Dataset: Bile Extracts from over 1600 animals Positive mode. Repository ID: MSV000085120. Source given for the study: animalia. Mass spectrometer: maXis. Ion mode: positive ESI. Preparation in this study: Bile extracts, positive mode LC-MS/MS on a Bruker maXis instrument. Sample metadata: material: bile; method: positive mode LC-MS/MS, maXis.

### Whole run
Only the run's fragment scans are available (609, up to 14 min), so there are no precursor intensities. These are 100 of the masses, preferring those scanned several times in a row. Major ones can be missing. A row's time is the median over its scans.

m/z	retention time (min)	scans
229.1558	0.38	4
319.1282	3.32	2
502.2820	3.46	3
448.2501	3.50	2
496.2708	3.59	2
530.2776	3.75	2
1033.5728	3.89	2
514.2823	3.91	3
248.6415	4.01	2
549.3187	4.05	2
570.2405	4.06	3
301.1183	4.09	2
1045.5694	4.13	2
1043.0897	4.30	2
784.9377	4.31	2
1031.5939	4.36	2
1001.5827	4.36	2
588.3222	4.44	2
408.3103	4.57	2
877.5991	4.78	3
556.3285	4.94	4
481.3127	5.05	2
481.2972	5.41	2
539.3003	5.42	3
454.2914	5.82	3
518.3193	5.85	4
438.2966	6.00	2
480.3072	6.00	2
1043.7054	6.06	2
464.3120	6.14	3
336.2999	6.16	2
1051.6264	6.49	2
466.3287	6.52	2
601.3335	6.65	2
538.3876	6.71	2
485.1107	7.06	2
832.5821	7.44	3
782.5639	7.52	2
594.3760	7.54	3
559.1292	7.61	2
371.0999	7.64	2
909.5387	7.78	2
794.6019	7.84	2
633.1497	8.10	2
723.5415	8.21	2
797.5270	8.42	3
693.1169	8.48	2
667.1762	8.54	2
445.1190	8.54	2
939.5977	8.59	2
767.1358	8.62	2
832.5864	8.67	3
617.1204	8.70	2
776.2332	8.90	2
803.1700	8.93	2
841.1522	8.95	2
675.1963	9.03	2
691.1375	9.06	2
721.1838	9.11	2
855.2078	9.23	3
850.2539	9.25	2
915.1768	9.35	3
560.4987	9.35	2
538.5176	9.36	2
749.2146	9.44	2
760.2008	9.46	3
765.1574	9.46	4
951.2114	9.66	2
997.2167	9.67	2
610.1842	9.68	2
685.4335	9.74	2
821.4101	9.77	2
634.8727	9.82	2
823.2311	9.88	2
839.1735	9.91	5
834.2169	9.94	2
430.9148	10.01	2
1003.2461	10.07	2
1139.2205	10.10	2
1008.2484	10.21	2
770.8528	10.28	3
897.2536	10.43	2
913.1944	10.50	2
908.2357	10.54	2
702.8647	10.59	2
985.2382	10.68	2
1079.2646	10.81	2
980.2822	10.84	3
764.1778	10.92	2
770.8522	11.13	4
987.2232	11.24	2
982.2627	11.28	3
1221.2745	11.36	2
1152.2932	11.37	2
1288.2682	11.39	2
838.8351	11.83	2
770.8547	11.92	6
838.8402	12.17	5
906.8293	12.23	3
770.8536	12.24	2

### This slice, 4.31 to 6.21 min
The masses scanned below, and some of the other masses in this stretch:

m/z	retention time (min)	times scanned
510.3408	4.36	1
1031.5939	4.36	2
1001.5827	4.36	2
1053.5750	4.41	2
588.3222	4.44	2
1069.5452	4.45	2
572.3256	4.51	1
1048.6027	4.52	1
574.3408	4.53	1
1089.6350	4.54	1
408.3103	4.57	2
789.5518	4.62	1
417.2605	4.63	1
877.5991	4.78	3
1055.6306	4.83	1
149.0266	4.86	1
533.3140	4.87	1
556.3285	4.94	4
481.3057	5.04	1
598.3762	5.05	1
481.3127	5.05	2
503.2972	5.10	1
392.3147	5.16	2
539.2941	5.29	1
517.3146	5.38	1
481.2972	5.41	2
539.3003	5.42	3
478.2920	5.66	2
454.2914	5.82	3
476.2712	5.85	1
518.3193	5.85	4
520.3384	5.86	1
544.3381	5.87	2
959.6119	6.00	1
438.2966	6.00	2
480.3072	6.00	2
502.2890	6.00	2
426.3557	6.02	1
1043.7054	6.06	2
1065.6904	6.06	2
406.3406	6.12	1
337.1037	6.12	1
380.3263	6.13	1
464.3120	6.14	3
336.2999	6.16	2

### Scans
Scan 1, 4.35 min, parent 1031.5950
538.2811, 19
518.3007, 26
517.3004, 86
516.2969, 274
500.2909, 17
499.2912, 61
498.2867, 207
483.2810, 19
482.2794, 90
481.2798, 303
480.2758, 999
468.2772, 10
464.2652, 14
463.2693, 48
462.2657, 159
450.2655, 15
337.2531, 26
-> Ion formula C52H91N2O14S2+; adduct and structure open. Estimated probability 0.94. Likely class: Steroids and steroid derivatives.

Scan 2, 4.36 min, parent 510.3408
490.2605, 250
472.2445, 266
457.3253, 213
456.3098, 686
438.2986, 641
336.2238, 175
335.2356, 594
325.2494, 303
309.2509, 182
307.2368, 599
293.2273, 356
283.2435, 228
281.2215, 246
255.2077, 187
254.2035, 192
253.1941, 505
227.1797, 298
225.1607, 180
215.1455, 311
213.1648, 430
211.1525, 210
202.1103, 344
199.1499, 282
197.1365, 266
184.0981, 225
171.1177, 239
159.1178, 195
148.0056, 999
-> Best ion formula, uncertain: C28H48NO7+. Estimated probability 0.58.
Peak formulas, by exact mass:
- m/z 456.3098 C28H42NO4+ loss of 3 H2O
- m/z 438.2986 C28H40NO3+
- m/z 283.2435 C21H31+
- m/z 253.1941 C19H25+
- m/z 227.1797 C17H23+
- m/z 213.1648 C16H21+
- m/z 199.1499 C15H19+
- m/z 184.0981 C9H14NO3+
- m/z 171.1177 C13H15+
- m/z 159.1178 C12H15+

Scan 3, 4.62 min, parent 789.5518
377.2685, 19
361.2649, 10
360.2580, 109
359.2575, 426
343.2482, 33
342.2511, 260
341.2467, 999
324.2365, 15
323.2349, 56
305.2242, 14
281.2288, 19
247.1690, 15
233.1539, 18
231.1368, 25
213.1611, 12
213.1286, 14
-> Ion formula C46H77O10+; adduct and structure open. Estimated probability 0.96. Likely class: Steroids and steroid derivatives.
Peak formulas, by exact mass:
- m/z 359.2575 C23H35O3+
- m/z 341.2467 C23H33O2+
- m/z 323.2349 C23H31O+

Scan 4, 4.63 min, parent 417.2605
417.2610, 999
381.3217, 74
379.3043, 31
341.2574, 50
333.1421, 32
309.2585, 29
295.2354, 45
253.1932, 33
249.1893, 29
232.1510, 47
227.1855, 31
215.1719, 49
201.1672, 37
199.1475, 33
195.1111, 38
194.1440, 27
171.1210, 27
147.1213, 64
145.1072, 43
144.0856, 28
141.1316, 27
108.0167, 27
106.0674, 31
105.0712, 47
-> Ion formula C23H38NaO5+; adduct and structure open. This ion alone may not settle the call.

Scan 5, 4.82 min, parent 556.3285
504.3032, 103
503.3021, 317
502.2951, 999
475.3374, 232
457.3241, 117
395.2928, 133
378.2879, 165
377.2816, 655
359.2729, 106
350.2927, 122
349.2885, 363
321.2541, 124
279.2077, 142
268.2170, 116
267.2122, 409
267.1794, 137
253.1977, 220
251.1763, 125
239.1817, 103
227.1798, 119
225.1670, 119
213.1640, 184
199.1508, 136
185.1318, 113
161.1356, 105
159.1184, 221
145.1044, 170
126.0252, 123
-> Ion formula C29H50NO7S+; adduct and structure open. Estimated probability 0.99.
Peak formulas, by exact mass:
- m/z 503.3021 C26H47O7S+ loss of C3H3N
- m/z 395.2928 C27H39O2+
- m/z 377.2816 C27H37O+
- m/z 359.2729 C27H35+
- m/z 349.2885 C26H37+
- m/z 227.1798 C17H23+
- m/z 225.1670 C14H25S+
- m/z 213.1640 C16H21+
- m/z 199.1508 C12H23S+
- m/z 185.1318 C14H17+
- m/z 161.1356 C9H21S+
- m/z 159.1184 C12H15+
- m/z 145.1044 C8H17S+

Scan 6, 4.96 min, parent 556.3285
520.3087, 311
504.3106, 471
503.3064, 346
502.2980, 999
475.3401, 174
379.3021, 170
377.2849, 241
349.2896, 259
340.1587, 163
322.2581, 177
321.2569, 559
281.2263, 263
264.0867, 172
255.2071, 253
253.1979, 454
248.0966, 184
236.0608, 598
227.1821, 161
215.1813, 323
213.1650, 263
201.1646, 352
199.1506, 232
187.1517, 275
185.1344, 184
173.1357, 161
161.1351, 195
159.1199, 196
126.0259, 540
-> Ion formula C29H50NO7S+; adduct and structure open. Estimated probability 1.00.
Peak formulas, by exact mass:
- m/z 520.3087 C29H46NO5S+ loss of 2 H2O
- m/z 503.3064 C26H47O7S+ loss of C3H3N
- m/z 502.2980 C29H44NO4S+ loss of 3 H2O
- m/z 475.3401 C29H47O5+ loss of H3NO2S
- m/z 340.1587 C17H26NO4S+
- m/z 281.2263 C21H29+
- m/z 248.0966 C10H18NO4S+
- m/z 236.0608 C8H14NO5S+
- m/z 227.1821 C14H27S+
- m/z 213.1650 C16H21+
- m/z 201.1646 C15H21+
- m/z 199.1506 C12H23S+
- m/z 187.1517 C11H23S+
- m/z 173.1357 C10H21S+
- m/z 161.1351 C9H21S+
- m/z 159.1199 C9H19S+

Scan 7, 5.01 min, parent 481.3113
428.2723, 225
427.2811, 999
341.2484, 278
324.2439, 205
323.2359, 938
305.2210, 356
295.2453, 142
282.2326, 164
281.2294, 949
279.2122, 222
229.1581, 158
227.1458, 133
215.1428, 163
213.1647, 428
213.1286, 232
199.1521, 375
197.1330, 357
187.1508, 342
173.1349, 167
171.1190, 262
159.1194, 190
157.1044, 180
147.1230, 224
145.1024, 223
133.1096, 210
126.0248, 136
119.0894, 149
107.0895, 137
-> Neutral losses: 3 H2O to 427.2811. Small ions: 147.1230 C5H15N4O+. No formula scored well. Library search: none.

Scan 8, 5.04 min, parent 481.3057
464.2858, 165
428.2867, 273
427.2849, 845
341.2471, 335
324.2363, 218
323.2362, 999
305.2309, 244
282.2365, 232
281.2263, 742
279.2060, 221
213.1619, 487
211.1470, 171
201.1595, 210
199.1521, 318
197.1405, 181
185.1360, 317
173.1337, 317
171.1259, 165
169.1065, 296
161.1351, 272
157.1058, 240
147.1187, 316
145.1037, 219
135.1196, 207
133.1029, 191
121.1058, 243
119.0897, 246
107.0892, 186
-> Best ion formula, uncertain: C26H45N2O4S+. This ion alone may not settle the call. Estimated probability 0.59.
Peak formulas, by exact mass:
- m/z 464.2858 C26H42NO4S+ loss of NH3
- m/z 427.2849 C24H43O4S+ loss of C2H2N2
- m/z 324.2363 C19H34NOS+ loss of C7H11NO3
- m/z 305.2309 C20H33S+ loss of C6H12N2O4
- m/z 281.2263 C21H29+
- m/z 279.2060 C16H27N2O2+
- m/z 213.1619 C11H21N2O2+
- m/z 211.1470 C16H19+
- m/z 201.1595 C10H21N2O2+
- m/z 199.1521 C12H23S+
- m/z 185.1360 C11H21S+
- m/z 173.1337 C13H17+
- m/z 161.1351 C9H21S+
- m/z 157.1058 C9H17S+
- m/z 145.1037 C8H17S+
- m/z 133.1029 C10H13+
- m/z 119.0897 C6H15S+

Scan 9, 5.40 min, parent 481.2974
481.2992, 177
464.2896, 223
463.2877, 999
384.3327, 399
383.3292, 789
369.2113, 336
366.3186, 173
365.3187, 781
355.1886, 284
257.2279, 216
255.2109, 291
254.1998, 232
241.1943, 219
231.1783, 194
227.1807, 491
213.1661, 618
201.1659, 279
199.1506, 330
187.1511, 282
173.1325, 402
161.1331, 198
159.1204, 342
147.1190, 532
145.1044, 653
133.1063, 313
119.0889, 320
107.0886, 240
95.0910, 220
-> Level 3: related to the [M+H-2H2O]+ ion of a known compound, CC(CCCC(C)(O)COS(=O)(=O)O)C1CCC2C3C(O)CC4CC(O)CCC4(C)C3CC(O)C12C, with -O (-15.9949 Da). That gives C27H45O5S+. The formula is firmer than the structure.
Peak formulas, by exact mass:
- m/z 481.2992 C27H45O5S+ precursor
- m/z 463.2877 C27H43O4S+ loss of H2O
- m/z 383.3292 C27H43O+ loss of H2O4S
- m/z 255.2109 C19H27+
- m/z 241.1943 C18H25+
- m/z 227.1807 C17H23+
- m/z 199.1506 C12H23S+
- m/z 187.1511 C11H23S+
- m/z 173.1325 C13H17+
- m/z 161.1331 C12H17+
- m/z 159.1204 C9H19S+
- m/z 147.1190 C8H19S+
- m/z 145.1044 C8H17S+
- m/z 119.0889 C6H15S+

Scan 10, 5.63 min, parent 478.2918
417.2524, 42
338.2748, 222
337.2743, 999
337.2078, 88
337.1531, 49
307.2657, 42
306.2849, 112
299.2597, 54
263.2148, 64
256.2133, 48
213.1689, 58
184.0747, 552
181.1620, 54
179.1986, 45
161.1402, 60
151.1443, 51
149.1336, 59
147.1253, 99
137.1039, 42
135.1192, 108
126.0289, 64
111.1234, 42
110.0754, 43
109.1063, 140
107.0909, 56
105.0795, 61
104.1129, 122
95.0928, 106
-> Ion formula C23H45NO7P+; adduct and structure open. Estimated probability 0.93. Likely class: Glycerophospholipids.
Peak formulas, by exact mass:
- m/z 337.2743 C21H37O3+ loss of C2H8NO4P
- m/z 307.2657 C20H35O2+ loss of C3H10NO5P
- m/z 299.2597 C18H35O3+ loss of C5H10NO4P
- m/z 149.1336 C11H17+

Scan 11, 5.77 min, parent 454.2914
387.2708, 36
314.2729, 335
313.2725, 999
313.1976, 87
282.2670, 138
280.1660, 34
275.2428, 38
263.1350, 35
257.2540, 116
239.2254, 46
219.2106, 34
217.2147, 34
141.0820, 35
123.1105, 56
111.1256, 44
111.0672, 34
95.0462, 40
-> lysophosphatidylethanolamine; LPE 16:0; C21H44NO7P; [M+H]+.
Peak formulas, by exact mass:
- m/z 313.2725 C19H37O3+ loss of C2H8NO4P

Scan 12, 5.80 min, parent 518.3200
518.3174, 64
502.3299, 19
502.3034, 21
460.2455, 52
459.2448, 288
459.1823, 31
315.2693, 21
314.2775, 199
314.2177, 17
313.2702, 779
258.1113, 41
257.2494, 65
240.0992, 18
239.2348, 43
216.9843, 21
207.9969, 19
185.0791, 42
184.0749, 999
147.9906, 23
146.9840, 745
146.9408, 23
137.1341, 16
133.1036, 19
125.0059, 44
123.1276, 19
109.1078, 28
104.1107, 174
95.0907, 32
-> Ion formula C24H50NNaO7P+; adduct and structure open. Estimated probability 1.00.
Peak formulas, by exact mass:
- m/z 518.3174 C24H50NNaO7P+ precursor
- m/z 459.2448 C21H41NaO7P+ loss of C3H9N
- m/z 257.2494 C16H33O2+
- m/z 146.9840 C4H4O4P+

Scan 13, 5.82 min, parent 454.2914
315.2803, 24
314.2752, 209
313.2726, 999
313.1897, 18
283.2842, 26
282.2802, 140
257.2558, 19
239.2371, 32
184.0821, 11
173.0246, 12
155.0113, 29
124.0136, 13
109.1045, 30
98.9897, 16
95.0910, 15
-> Level 3: LPE 16:0 | C21H44NO7P | [M+H]+.
Peak formulas, by exact mass:
- m/z 313.2726 C19H37O3+ loss of C2H8NO4P
- m/z 282.2802 C18H36NO+ loss of C3H9O6P

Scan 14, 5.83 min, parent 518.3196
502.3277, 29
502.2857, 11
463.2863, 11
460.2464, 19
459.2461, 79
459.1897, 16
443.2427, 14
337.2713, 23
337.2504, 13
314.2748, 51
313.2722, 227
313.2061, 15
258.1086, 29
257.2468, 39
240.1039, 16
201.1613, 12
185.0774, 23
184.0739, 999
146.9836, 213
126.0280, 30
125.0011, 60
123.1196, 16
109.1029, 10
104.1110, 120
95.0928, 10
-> Ion formula C24H50NNaO7P+; adduct and structure open. Estimated probability 1.00.
Peak formulas, by exact mass:
- m/z 459.2461 C21H41NaO7P+ loss of C3H9N
- m/z 313.2722 C19H37O3+
- m/z 146.9836 C4H4O4P+

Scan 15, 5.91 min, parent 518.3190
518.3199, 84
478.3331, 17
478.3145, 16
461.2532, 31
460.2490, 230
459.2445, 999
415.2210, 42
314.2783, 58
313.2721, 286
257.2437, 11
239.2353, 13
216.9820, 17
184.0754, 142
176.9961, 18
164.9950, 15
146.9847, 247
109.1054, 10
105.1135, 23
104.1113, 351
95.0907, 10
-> [M+Na]+ of LPC 16:0, C24H50NO7P. Estimated probability 0.96.
Peak formulas, by exact mass:
- m/z 518.3199 C24H50NNaO7P+ precursor
- m/z 459.2445 C21H41NaO7P+ loss of C3H9N
- m/z 415.2210 C19H37NaO6P+ loss of C5H13NO
- m/z 313.2721 C19H37O3+
- m/z 184.0754 C12H10NO+
- m/z 146.9847 C4H4O4P+

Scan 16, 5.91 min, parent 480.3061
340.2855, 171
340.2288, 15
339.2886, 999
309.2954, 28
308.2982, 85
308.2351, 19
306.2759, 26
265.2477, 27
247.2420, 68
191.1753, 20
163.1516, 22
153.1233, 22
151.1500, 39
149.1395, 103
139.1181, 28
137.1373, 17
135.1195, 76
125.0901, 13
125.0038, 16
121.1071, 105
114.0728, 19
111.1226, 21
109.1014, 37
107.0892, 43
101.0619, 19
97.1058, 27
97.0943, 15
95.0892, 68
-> Fragments are those of a lysophosphatidylethanolamine. Mass fits LPE 18:1, C23H46NO7P, as [M+H]+.
Peak formulas, by exact mass:
- m/z 340.2855 C20H38NO3+ loss of C3H9O4P
- m/z 339.2886 C21H39O3+ loss of C2H8NO4P
- m/z 308.2982 C20H38NO+ loss of C3H9O6P
- m/z 247.2420 C18H31+

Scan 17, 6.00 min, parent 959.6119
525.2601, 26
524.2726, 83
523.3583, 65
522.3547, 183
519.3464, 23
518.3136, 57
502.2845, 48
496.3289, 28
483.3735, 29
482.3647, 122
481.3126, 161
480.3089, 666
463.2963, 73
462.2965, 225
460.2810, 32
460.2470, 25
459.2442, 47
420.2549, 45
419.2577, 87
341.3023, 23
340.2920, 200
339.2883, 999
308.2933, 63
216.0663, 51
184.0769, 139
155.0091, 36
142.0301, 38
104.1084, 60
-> Appears at about the same time as scan 16, and the two masses fit one molecule, C23H46NO7P, as [M+H]+ there and [2M+H]+ here. That would make the ion C46H93N2O14P2+.
Peak formulas, by exact mass:
- m/z 339.2883 C21H39O3+
- m/z 308.2933 C20H38NO+
- m/z 216.0663 C12H10NO3+
- m/z 184.0769 C12H10NO+
- m/z 104.1084 C5H14NO+

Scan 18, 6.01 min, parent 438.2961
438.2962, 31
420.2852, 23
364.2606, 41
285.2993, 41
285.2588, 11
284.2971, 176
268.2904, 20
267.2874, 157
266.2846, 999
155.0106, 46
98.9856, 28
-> [M+H]+ of LPE O-16:1, C21H44NO6P; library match, given at the level the spectrum supports. Double-bond position and branching are not determined.
Peak formulas, by exact mass:
- m/z 438.2962 C21H45NO6P+ precursor
- m/z 420.2852 C21H43NO5P+ loss of H2O
- m/z 364.2606 C18H39NO4P+ loss of C3H6O2
- m/z 284.2971 C18H38NO+ loss of C3H7O5P
- m/z 266.2846 C18H36N+ loss of C3H9O6P
- m/z 155.0106 C3H8O5P+
- m/z 98.9856 H4O4P+

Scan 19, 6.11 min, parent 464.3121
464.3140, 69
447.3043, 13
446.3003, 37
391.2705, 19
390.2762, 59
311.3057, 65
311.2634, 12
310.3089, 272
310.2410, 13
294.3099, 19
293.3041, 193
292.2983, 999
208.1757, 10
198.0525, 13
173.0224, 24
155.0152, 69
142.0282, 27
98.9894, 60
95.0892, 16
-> Likely formula C23H46NO6P ([M+H]+, ion C23H47NO6P+). Estimated probability 0.98. Likely class: Glycerophospholipids.
Peak formulas, by exact mass:
- m/z 464.3140 C23H47NO6P+ precursor
- m/z 390.2762 C20H41NO4P+ loss of C3H6O2
- m/z 310.3089 C20H40NO+ loss of C3H7O5P
- m/z 292.2983 C20H38N+ loss of C3H9O6P
Ranked candidates for C23H46NO6P [M+H]+:
- CCCCCC=CCC=CCCCCCCCCNCCOP(=O)(O)OCC(O)CO (in silico): 0.14
- something else: 0.86

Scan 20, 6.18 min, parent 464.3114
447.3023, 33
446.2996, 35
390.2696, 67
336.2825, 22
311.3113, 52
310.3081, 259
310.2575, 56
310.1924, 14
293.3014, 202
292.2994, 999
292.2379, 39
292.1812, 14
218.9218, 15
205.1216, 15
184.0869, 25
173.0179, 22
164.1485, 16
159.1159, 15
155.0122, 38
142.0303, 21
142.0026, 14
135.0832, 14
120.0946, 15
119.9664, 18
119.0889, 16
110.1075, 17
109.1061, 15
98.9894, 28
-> Likely formula C23H46NO6P ([M+H]+, ion C23H47NO6P+). Estimated probability 0.96.
Peak formulas, by exact mass:
- m/z 310.3081 C20H40NO+ loss of C3H7O5P
- m/z 292.2994 C20H38N+ loss of C3H9O6P
Ranked candidates for C23H46NO6P [M+H]+:
- CCCCCC=CCC=CCCCCCCCCNCCOP(=O)(O)OCC(O)CO (in silico): 0.14
- something else: 0.86

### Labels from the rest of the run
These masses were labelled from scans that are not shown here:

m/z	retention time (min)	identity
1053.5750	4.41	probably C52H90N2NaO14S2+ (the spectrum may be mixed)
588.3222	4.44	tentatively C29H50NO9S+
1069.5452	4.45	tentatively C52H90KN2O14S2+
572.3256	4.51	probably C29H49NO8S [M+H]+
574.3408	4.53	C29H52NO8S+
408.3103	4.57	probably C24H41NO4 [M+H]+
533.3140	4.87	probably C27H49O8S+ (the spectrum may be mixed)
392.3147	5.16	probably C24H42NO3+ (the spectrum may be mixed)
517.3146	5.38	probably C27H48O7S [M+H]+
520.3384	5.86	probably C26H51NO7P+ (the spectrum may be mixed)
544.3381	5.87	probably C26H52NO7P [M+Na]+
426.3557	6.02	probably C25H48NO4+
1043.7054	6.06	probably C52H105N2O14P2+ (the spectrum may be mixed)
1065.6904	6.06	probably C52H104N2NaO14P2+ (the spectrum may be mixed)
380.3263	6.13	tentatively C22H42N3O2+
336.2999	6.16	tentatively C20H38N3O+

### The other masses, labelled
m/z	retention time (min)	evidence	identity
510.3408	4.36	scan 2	tentatively C28H48NO7+
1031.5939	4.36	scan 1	C52H91N2O14S2+
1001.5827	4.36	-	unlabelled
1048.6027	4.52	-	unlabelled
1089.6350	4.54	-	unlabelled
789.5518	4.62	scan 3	C46H77O10+
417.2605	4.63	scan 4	probably C23H38NaO5+
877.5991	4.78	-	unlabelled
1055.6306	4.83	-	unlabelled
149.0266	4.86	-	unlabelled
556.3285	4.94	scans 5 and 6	C29H50NO7S+
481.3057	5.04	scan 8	tentatively C26H45N2O4S+
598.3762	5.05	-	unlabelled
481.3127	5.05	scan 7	unlabelled
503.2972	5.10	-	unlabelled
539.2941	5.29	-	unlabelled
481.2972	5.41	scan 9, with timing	probably [M+H-2H2O]+ of the molecule that gives 517.3146 (C27H48O7S)
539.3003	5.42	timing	probably [M+Na]+ of the molecule that gives 517.3146 (C27H48O7S)
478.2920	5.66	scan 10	C23H45NO7P+
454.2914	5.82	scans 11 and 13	LPE 16:0, C21H44NO7P [M+H]+
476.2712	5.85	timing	probably [M+Na]+ of the molecule that gives 454.2914 (LPE 16:0)
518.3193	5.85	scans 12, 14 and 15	LPC 16:0, C24H50NO7P [M+Na]+
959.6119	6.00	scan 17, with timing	probably [2M+H]+ of the molecule that gives 480.3072 (LPE 18:1)
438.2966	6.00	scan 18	putatively LPE O-16:1, C21H44NO6P [M+H]+
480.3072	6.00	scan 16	LPE 18:1, C23H46NO7P [M+H]+
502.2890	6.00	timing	probably [M+Na]+ of the molecule that gives 480.3072 (LPE 18:1)
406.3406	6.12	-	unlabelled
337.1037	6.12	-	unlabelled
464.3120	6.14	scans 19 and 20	probably C23H46NO6P [M+H]+

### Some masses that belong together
- At 5.38 min, 3 masses probably come from one molecule, C27H48O7S: 517.3146 [M+H]+, 539.3003 [M+Na]+ and 481.2972 [M+H-2H2O]+.
- At 5.82 min, 2 masses probably come from one molecule, LPE 16:0 (C21H44NO7P): 454.2914 [M+H]+ and 476.2712 [M+Na]+.
- At 6.00 min, 3 masses probably come from one molecule, LPE 18:1 (C23H46NO7P): 480.3072 [M+H]+, 502.2890 [M+Na]+ and 959.6119 [2M+H]+.